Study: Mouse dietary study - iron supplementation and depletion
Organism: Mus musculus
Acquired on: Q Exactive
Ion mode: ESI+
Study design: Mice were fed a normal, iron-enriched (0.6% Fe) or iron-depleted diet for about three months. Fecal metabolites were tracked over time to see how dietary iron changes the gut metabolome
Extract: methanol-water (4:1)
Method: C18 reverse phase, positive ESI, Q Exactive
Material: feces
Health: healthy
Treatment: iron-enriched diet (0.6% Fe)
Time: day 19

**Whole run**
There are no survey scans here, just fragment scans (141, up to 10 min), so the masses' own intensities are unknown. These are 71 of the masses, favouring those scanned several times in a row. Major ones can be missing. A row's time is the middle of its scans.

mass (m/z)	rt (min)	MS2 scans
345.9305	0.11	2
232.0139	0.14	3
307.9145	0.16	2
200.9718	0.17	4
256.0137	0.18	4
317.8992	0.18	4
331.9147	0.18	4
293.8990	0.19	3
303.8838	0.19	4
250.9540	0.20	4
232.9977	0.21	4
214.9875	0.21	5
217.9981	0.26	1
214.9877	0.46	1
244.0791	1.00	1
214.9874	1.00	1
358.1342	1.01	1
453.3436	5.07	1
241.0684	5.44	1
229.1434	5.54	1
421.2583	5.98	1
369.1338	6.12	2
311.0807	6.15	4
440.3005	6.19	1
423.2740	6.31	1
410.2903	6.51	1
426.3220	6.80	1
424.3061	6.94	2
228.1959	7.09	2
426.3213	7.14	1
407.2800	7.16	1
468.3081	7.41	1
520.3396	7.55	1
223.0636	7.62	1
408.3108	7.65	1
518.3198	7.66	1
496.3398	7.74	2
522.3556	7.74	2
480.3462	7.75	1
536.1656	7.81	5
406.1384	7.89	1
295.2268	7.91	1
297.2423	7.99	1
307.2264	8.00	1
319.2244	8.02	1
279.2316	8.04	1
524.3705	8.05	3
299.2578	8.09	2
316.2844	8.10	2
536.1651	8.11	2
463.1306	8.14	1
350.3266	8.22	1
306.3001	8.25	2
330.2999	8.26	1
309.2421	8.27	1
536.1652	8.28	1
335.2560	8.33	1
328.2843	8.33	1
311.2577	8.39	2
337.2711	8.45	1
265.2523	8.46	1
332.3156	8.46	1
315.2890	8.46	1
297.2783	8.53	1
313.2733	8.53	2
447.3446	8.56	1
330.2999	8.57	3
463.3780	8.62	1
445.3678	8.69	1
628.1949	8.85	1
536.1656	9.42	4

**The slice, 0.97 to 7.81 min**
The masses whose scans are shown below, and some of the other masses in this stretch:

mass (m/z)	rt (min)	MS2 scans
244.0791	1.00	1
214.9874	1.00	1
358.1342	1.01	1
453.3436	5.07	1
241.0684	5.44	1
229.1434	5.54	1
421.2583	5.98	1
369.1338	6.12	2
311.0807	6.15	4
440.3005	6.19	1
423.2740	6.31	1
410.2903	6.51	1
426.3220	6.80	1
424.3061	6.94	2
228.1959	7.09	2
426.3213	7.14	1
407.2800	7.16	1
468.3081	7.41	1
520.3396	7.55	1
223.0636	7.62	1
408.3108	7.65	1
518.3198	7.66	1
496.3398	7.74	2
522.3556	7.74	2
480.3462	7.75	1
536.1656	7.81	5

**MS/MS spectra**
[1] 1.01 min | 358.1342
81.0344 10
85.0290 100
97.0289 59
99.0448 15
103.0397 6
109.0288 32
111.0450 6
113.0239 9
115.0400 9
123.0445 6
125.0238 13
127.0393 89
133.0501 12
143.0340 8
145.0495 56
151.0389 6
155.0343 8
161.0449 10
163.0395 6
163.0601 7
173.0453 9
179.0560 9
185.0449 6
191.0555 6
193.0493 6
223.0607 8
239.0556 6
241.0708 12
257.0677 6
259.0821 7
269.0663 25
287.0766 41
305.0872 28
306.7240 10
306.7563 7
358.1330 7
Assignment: Ion C12H24NO11+, likely [M+NH4]+ of C12H20O11; structure open. (p = 0.98).
Annotated peaks:
358.1330 = C12H24NO11+ (precursor)
305.0872 = C12H17O9+
287.0766 = C12H15O8+
269.0663 = C12H13O7+
259.0821 = C11H15O7+
257.0677 = C11H13O7+
241.0708 = C11H13O6+
239.0556 = C11H11O6+
223.0607 = C11H11O5+
193.0493 = C10H9O4+
191.0555 = C7H11O6+
185.0449 = C8H9O5+
179.0560 = C6H11O6+
173.0453 = C7H9O5+
163.0601 = C6H11O5+
163.0395 = C9H7O3+
161.0449 = C6H9O5+
155.0343 = C7H7O4+
151.0389 = C8H7O3+
145.0495 = C6H9O4+
143.0340 = C6H7O4+
133.0501 = C5H9O4+
127.0393 = C6H7O3+
125.0238 = C6H5O3+
123.0445 = C7H7O2+
115.0400 = C5H7O3+
113.0239 = C5H5O3+
111.0450 = C6H7O2+
109.0288 = C6H5O2+
103.0397 = C4H7O3+
99.0448 = C5H7O2+
97.0289 = C5H5O2+
85.0290 = C4H5O2+
81.0344 = C5H5O+

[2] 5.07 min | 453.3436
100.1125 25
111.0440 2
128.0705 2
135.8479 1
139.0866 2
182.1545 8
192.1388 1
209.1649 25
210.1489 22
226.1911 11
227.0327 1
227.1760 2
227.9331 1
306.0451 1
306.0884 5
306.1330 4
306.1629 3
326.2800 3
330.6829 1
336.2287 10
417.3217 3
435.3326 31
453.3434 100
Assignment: Ion formula C24H45N4O4+; adduct and structure open. (p = 1.00). Class: Lactams.
Annotated peaks:
453.3434 = C24H45N4O4+ (precursor)
435.3326 = C24H43N4O3+
417.3217 = C24H41N4O2+
336.2287 = C18H30N3O3+
326.2800 = C18H36N3O2+
227.1760 = C12H23N2O2+
226.1911 = C12H24N3O+
210.1489 = C12H20NO2+
209.1649 = C12H21N2O+
192.1388 = C12H18NO+
182.1545 = C11H20NO+
139.0866 = C7H11N2O+
128.0705 = C6H10NO2+
111.0440 = C6H7O2+
100.1125 = C6H14N+

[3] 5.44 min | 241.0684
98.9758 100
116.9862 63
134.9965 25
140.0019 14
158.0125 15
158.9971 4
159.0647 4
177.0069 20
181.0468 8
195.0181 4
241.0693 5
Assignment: Best ion formula, uncertain: C9H14NaO6+. The call may need more than this one scan. Much of the strong signal is not assigned to this ion.

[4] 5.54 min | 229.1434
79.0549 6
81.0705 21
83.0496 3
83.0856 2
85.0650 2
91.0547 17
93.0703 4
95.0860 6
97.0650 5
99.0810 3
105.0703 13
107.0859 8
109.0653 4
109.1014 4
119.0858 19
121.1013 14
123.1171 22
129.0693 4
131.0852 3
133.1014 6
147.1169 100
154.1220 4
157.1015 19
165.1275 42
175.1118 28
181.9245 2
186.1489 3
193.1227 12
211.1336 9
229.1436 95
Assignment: Tentative: FA 12:2;O2 (C12H20O4, [M+H]+). The places of the oxygens and of any double bond are not determined. (fatty acid).
Annotated peaks:
229.1436 = C12H21O4+ (precursor)
193.1227 = C12H17O2+
175.1118 = C12H15O+
165.1275 = C11H17O+
157.1015 = C12H13+
147.1169 = C11H15+
133.1014 = C10H13+
129.0693 = C10H9+
123.1171 = C9H15+
121.1013 = C9H13+
119.0858 = C9H11+
109.1014 = C8H13+
109.0653 = C7H9O+
107.0859 = C8H11+
105.0703 = C8H9+
99.0810 = C6H11O+
97.0650 = C6H9O+
95.0860 = C7H11+
93.0703 = C7H9+
91.0547 = C7H7+
85.0650 = C5H9O+
83.0856 = C6H11+
83.0496 = C5H7O+
81.0705 = C6H9+
79.0549 = C6H7+

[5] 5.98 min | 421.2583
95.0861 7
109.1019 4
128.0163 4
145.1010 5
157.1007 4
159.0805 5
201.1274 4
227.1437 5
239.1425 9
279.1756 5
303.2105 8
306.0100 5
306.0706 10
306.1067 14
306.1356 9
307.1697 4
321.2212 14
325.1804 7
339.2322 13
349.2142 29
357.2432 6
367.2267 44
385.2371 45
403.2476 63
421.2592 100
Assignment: Ion C24H37O6+, likely [M+H]+ of C24H36O6; structure open. (p = 0.91). Class: Steroids and steroid derivatives.
Annotated peaks:
421.2592 = C24H37O6+ (precursor)
403.2476 = C24H35O5+
385.2371 = C24H33O4+
367.2267 = C24H31O3+
357.2432 = C23H33O3+
339.2322 = C23H31O2+
325.1804 = C21H25O3+
321.2212 = C23H29O+
307.1697 = C21H23O2+
303.2105 = C23H27+
227.1437 = C16H19O+
201.1274 = C14H17O+
159.0805 = C11H11O+
157.1007 = C12H13+
145.1010 = C11H13+
109.1019 = C8H13+
95.0861 = C7H11+

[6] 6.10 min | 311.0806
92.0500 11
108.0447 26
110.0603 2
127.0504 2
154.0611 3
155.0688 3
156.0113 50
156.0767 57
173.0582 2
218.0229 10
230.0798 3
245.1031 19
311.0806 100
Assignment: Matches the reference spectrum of Sulfadimethoxine. Formula C12H14N4O4S, ion [M+H]+, structure COc1cc(NS(=O)(=O)c2ccc(N)cc2)nc(OC)n1. No standard was run, so an isomer is possible. Belongs to Benzenoids > Benzene and substituted derivatives.
Annotated peaks:
311.0806 = C12H15N4O4S+ (precursor)
245.1031 = C12H13N4O2+
218.0229 = C6H8N3O4S+ (*S(=O)(=O)Nc1cc(OC)nc(OC)n1)
156.0767 = C6H10N3O2+ (*Nc1cc(OC)nc(OC)n1)
156.0113 = C6H6NO2S+ (*S(=O)(=O)c1ccc(N)cc1)
154.0611 = C6H8N3O2+ (*Nc1cc(OC)nc(OC)n1)
127.0504 = C5H7N2O2+
110.0603 = C6H8NO+
108.0447 = C6H6NO+
92.0500 = C6H6N+ (*c1ccc(N)cc1)

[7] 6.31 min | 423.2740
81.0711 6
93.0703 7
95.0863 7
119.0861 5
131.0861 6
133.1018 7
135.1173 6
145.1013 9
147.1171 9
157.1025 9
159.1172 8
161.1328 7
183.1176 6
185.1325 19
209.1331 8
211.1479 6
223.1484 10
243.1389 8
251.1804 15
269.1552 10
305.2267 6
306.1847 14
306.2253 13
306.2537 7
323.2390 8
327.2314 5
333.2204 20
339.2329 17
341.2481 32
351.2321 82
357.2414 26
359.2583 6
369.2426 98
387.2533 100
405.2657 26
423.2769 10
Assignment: Ion C24H39O6+, likely [M+H]+ of C24H38O6; structure open. (p = 0.88). Class: Steroids and steroid derivatives.
Annotated peaks:
423.2769 = C24H39O6+ (precursor)
405.2657 = C24H37O5+
387.2533 = C24H35O4+
369.2426 = C24H33O3+
359.2583 = C23H35O3+
351.2321 = C24H31O2+
341.2481 = C23H33O2+
339.2329 = C23H31O2+
327.2314 = C22H31O2+
323.2390 = C23H31O+
306.1847 = C18H26O4+•
305.2267 = C23H29+
223.1484 = C17H19+
211.1479 = C16H19+
209.1331 = C16H17+
185.1325 = C14H17+
183.1176 = C14H15+
161.1328 = C12H17+
159.1172 = C12H15+
157.1025 = C12H13+
147.1171 = C11H15+
145.1013 = C11H13+
135.1173 = C10H15+
133.1018 = C10H13+
131.0861 = C10H11+
119.0861 = C9H11+
95.0863 = C7H11+
93.0703 = C7H9+
81.0711 = C6H9+
Structure candidates for C24H38O6 [M+H]+, most likely first:
CC(CCC(=O)O)C1CCC2C3C(O)CC4CC(O)CCC4(C)C3C(=O)C(O)C12C, p=0.17
CC(CCC(=O)O)C1CCC2C3C(=O)C(O)C4CC(O)CCC4(C)C3CC(O)C12C, p=0.13
none of these, p=0.70

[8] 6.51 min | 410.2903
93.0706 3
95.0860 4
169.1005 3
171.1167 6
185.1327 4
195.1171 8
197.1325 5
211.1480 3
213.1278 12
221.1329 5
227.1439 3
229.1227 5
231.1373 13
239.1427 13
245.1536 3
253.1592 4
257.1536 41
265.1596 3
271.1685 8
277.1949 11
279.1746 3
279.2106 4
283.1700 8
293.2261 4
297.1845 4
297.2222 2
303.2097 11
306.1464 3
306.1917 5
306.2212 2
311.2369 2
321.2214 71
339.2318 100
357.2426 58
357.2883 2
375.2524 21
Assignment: Ion C23H40NO5+, likely [M+NH4]+ of C23H36O5; structure open. (p = 0.98). Class: Steroids and steroid derivatives.
Annotated peaks:
375.2524 = C23H35O4+
357.2426 = C23H33O3+
339.2318 = C23H31O2+
321.2214 = C23H29O+
277.1949 = C21H25+
221.1329 = C17H17+
213.1278 = C15H17O+
197.1325 = C15H17+
195.1171 = C15H15+
171.1167 = C13H15+
Structure candidates for C23H36O5 [M+NH4]+, most likely first:
CC(CC(=O)O)C1CCC2C3C(=O)CC4CC(O)CCC4(C)C3CC(O)C12C, p=0.48
CC12CCC(O)CC1CC(=O)C1C2CC(O)C2(C)C(CCCC(=O)O)CCC12, p=0.05
CC(CCC(=O)O)C1CCC2C3C(O)CC4CC(O)CCC4(C)C3CC3OC312, p=0.04
none of these, p=0.43

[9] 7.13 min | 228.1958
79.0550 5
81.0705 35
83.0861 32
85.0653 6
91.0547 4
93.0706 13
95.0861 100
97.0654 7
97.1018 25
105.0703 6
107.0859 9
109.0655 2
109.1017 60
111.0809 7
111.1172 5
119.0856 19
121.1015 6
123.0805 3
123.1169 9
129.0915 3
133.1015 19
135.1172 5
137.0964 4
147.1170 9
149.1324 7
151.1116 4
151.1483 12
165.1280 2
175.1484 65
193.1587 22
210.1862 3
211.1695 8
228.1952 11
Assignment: Ion formula C13H26NO2+; adduct and structure open. (p = 1.00). Class: Fatty Acyls.
Annotated peaks:
228.1952 = C13H26NO2+ (precursor)
211.1695 = C13H23O2+
193.1587 = C13H21O+
175.1484 = C13H19+
151.1483 = C11H19+
149.1324 = C11H17+
147.1170 = C11H15+
135.1172 = C10H15+
133.1015 = C10H13+
123.1169 = C9H15+
121.1015 = C9H13+
119.0856 = C9H11+
111.1172 = C8H15+
111.0809 = C7H11O+
109.1017 = C8H13+
107.0859 = C8H11+
105.0703 = C8H9+
97.1018 = C7H13+
97.0654 = C6H9O+
95.0861 = C7H11+
93.0706 = C7H9+
85.0653 = C5H9O+
83.0861 = C6H11+
81.0705 = C6H9+
79.0550 = C6H7+

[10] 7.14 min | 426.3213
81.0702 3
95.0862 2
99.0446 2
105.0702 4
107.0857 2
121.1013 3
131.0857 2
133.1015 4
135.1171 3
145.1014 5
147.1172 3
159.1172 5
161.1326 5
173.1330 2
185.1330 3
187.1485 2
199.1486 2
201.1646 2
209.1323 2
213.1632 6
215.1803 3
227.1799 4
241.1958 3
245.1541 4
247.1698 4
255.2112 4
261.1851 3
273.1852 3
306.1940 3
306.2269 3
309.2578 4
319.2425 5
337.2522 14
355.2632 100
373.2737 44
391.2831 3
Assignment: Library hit: cholic acid; C24H40O5; [M+NH4]+; CC(CCC(=O)O)C1CCC2C3C(O)CC4CC(O)CCC4(C)C3CC(O)C12C. Belongs to Steroids and steroid derivatives.
Annotated peaks:
373.2737 = C24H37O3+
355.2632 = C24H35O2+
337.2522 = C24H33O+
227.1799 = C17H23+
215.1803 = C16H23+
201.1646 = C15H21+
199.1486 = C15H19+
187.1485 = C14H19+
185.1330 = C14H17+
173.1330 = C13H17+
161.1326 = C12H17+
159.1172 = C12H15+
147.1172 = C11H15+
145.1014 = C11H13+
135.1171 = C10H15+
133.1015 = C10H13+
131.0857 = C10H11+
121.1013 = C9H13+
107.0857 = C8H11+
105.0702 = C8H9+
99.0446 = C5H7O2+
95.0862 = C7H11+
81.0702 = C6H9+

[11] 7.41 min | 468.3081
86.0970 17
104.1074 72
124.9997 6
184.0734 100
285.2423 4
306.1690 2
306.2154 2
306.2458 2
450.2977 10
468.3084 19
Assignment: [M+H]+ of LPC 14:0, C22H46NO7P (rule-based lipid annotation). The spectrum gives chain length, not branching or attachment site.
Annotated peaks:
468.3084 = C22H47NO7P+ (precursor)
450.2977 = C22H45NO6P+
184.0734 = C5H15NO4P+
124.9997 = C2H6O4P+
104.1074 = C5H14NO+
86.0970 = C5H12N+

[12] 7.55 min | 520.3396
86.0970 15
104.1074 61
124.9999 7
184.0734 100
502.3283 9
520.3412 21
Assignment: LPC 18:2, C26H50NO7P, [M+H]+; lysophosphatidylcholine by its class-specific fragments. The chain is known only by its carbons and double bonds.
Annotated peaks:
520.3412 = C26H51NO7P+ (precursor)
502.3283 = C26H49NO6P+
184.0734 = C5H15NO4P+
124.9999 = C2H6O4P+
104.1074 = C5H14NO+
86.0970 = C5H12N+

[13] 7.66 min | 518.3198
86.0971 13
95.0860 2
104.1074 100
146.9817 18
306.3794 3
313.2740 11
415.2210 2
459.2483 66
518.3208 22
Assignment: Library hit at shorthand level: LPC 16:0 | C24H50NO7P | [M+Na]+. (lysophosphatidylcholine).
Annotated peaks:
518.3208 = C24H50NNaO7P+ (precursor)
459.2483 = C21H41NaO7P+
415.2210 = C19H37NaO6P+
313.2740 = C19H37O3+
146.9817 = C2H5NaO4P+
104.1074 = C5H14NO+
95.0860 = C7H11+
86.0971 = C5H12N+

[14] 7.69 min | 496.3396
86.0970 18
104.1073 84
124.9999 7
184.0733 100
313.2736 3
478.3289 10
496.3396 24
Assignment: Comes out with scan 13, and the two masses fit one molecule, C24H50NO7P, as [M+Na]+ there and [M+H]+ here. lysophosphatidylcholine; LPC 16:0; C24H50NO7P; [M+H]+. The spectrum gives chain length, not branching or attachment site.
Annotated peaks:
496.3396 = C24H51NO7P+ (precursor)
478.3289 = C24H49NO6P+
184.0733 = C5H15NO4P+
124.9999 = C2H6O4P+
104.1073 = C5H14NO+
86.0970 = C5H12N+

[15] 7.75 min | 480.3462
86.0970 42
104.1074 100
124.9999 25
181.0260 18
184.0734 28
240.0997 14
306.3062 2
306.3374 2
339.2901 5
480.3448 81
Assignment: Ion C24H51NO6P+, likely [M+H]+ of C24H50NO6P; structure open. (p = 0.96). Class: Glycerophospholipids.
Annotated peaks:
480.3448 = C24H51NO6P+ (precursor)
339.2901 = C21H39O3+
240.0997 = C8H19NO5P+
184.0734 = C5H15NO4P+
181.0260 = C5H10O5P+
124.9999 = C2H6O4P+
104.1074 = C5H14NO+
86.0970 = C5H12N+

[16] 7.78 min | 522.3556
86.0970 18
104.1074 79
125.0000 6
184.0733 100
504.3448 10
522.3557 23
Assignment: Fragments are those of a lysophosphatidylcholine. Mass fits LPC 18:1, C26H52NO7P, as [M+H]+. Double-bond position and branching are not determined.
Annotated peaks:
522.3557 = C26H53NO7P+ (precursor)
504.3448 = C26H51NO6P+
184.0733 = C5H15NO4P+
125.0000 = C2H6O4P+
104.1074 = C5H14NO+
86.0970 = C5H12N+

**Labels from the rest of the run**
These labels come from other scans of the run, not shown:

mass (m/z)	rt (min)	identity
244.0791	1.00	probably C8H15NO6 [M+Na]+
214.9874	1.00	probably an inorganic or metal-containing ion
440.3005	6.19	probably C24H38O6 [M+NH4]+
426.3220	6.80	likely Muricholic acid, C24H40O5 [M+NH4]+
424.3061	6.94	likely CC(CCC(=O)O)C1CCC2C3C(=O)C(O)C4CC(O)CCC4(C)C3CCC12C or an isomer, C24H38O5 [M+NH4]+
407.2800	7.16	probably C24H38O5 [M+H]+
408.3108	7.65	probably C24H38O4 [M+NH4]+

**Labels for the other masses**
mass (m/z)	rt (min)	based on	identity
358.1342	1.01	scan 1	probably C12H20O11 [M+NH4]+
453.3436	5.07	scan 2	C24H45N4O4+
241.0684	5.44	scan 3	tentatively C9H14NaO6+ (the spectrum may be mixed)
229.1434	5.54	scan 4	tentatively FA 12:2;O2 or an isomer, C12H20O4 [M+H]+
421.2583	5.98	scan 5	probably C24H36O6 [M+H]+
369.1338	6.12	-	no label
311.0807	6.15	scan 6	putatively Sulfadimethoxine, C12H14N4O4S [M+H]+, often an added standard
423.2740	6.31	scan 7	probably C24H38O6 [M+H]+
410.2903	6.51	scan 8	probably C23H36O5 [M+NH4]+
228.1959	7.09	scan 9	C13H26NO2+
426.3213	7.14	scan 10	putatively cholic acid, C24H40O5 [M+NH4]+
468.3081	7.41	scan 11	LPC 14:0, C22H46NO7P [M+H]+
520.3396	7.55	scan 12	LPC 18:2, C26H50NO7P [M+H]+
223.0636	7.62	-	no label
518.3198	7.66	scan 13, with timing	probably [M+Na]+ of the molecule that gives 496.3398 (LPC 16:0)
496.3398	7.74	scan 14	LPC 16:0, C24H50NO7P [M+H]+
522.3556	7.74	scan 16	LPC 18:1, C26H52NO7P [M+H]+
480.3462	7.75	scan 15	probably C24H50NO6P [M+H]+
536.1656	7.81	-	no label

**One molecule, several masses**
- At 7.74 min, 2 masses probably come from one molecule, LPC 16:0 (C24H50NO7P): 496.3398 [M+H]+ and 518.3198 [M+Na]+.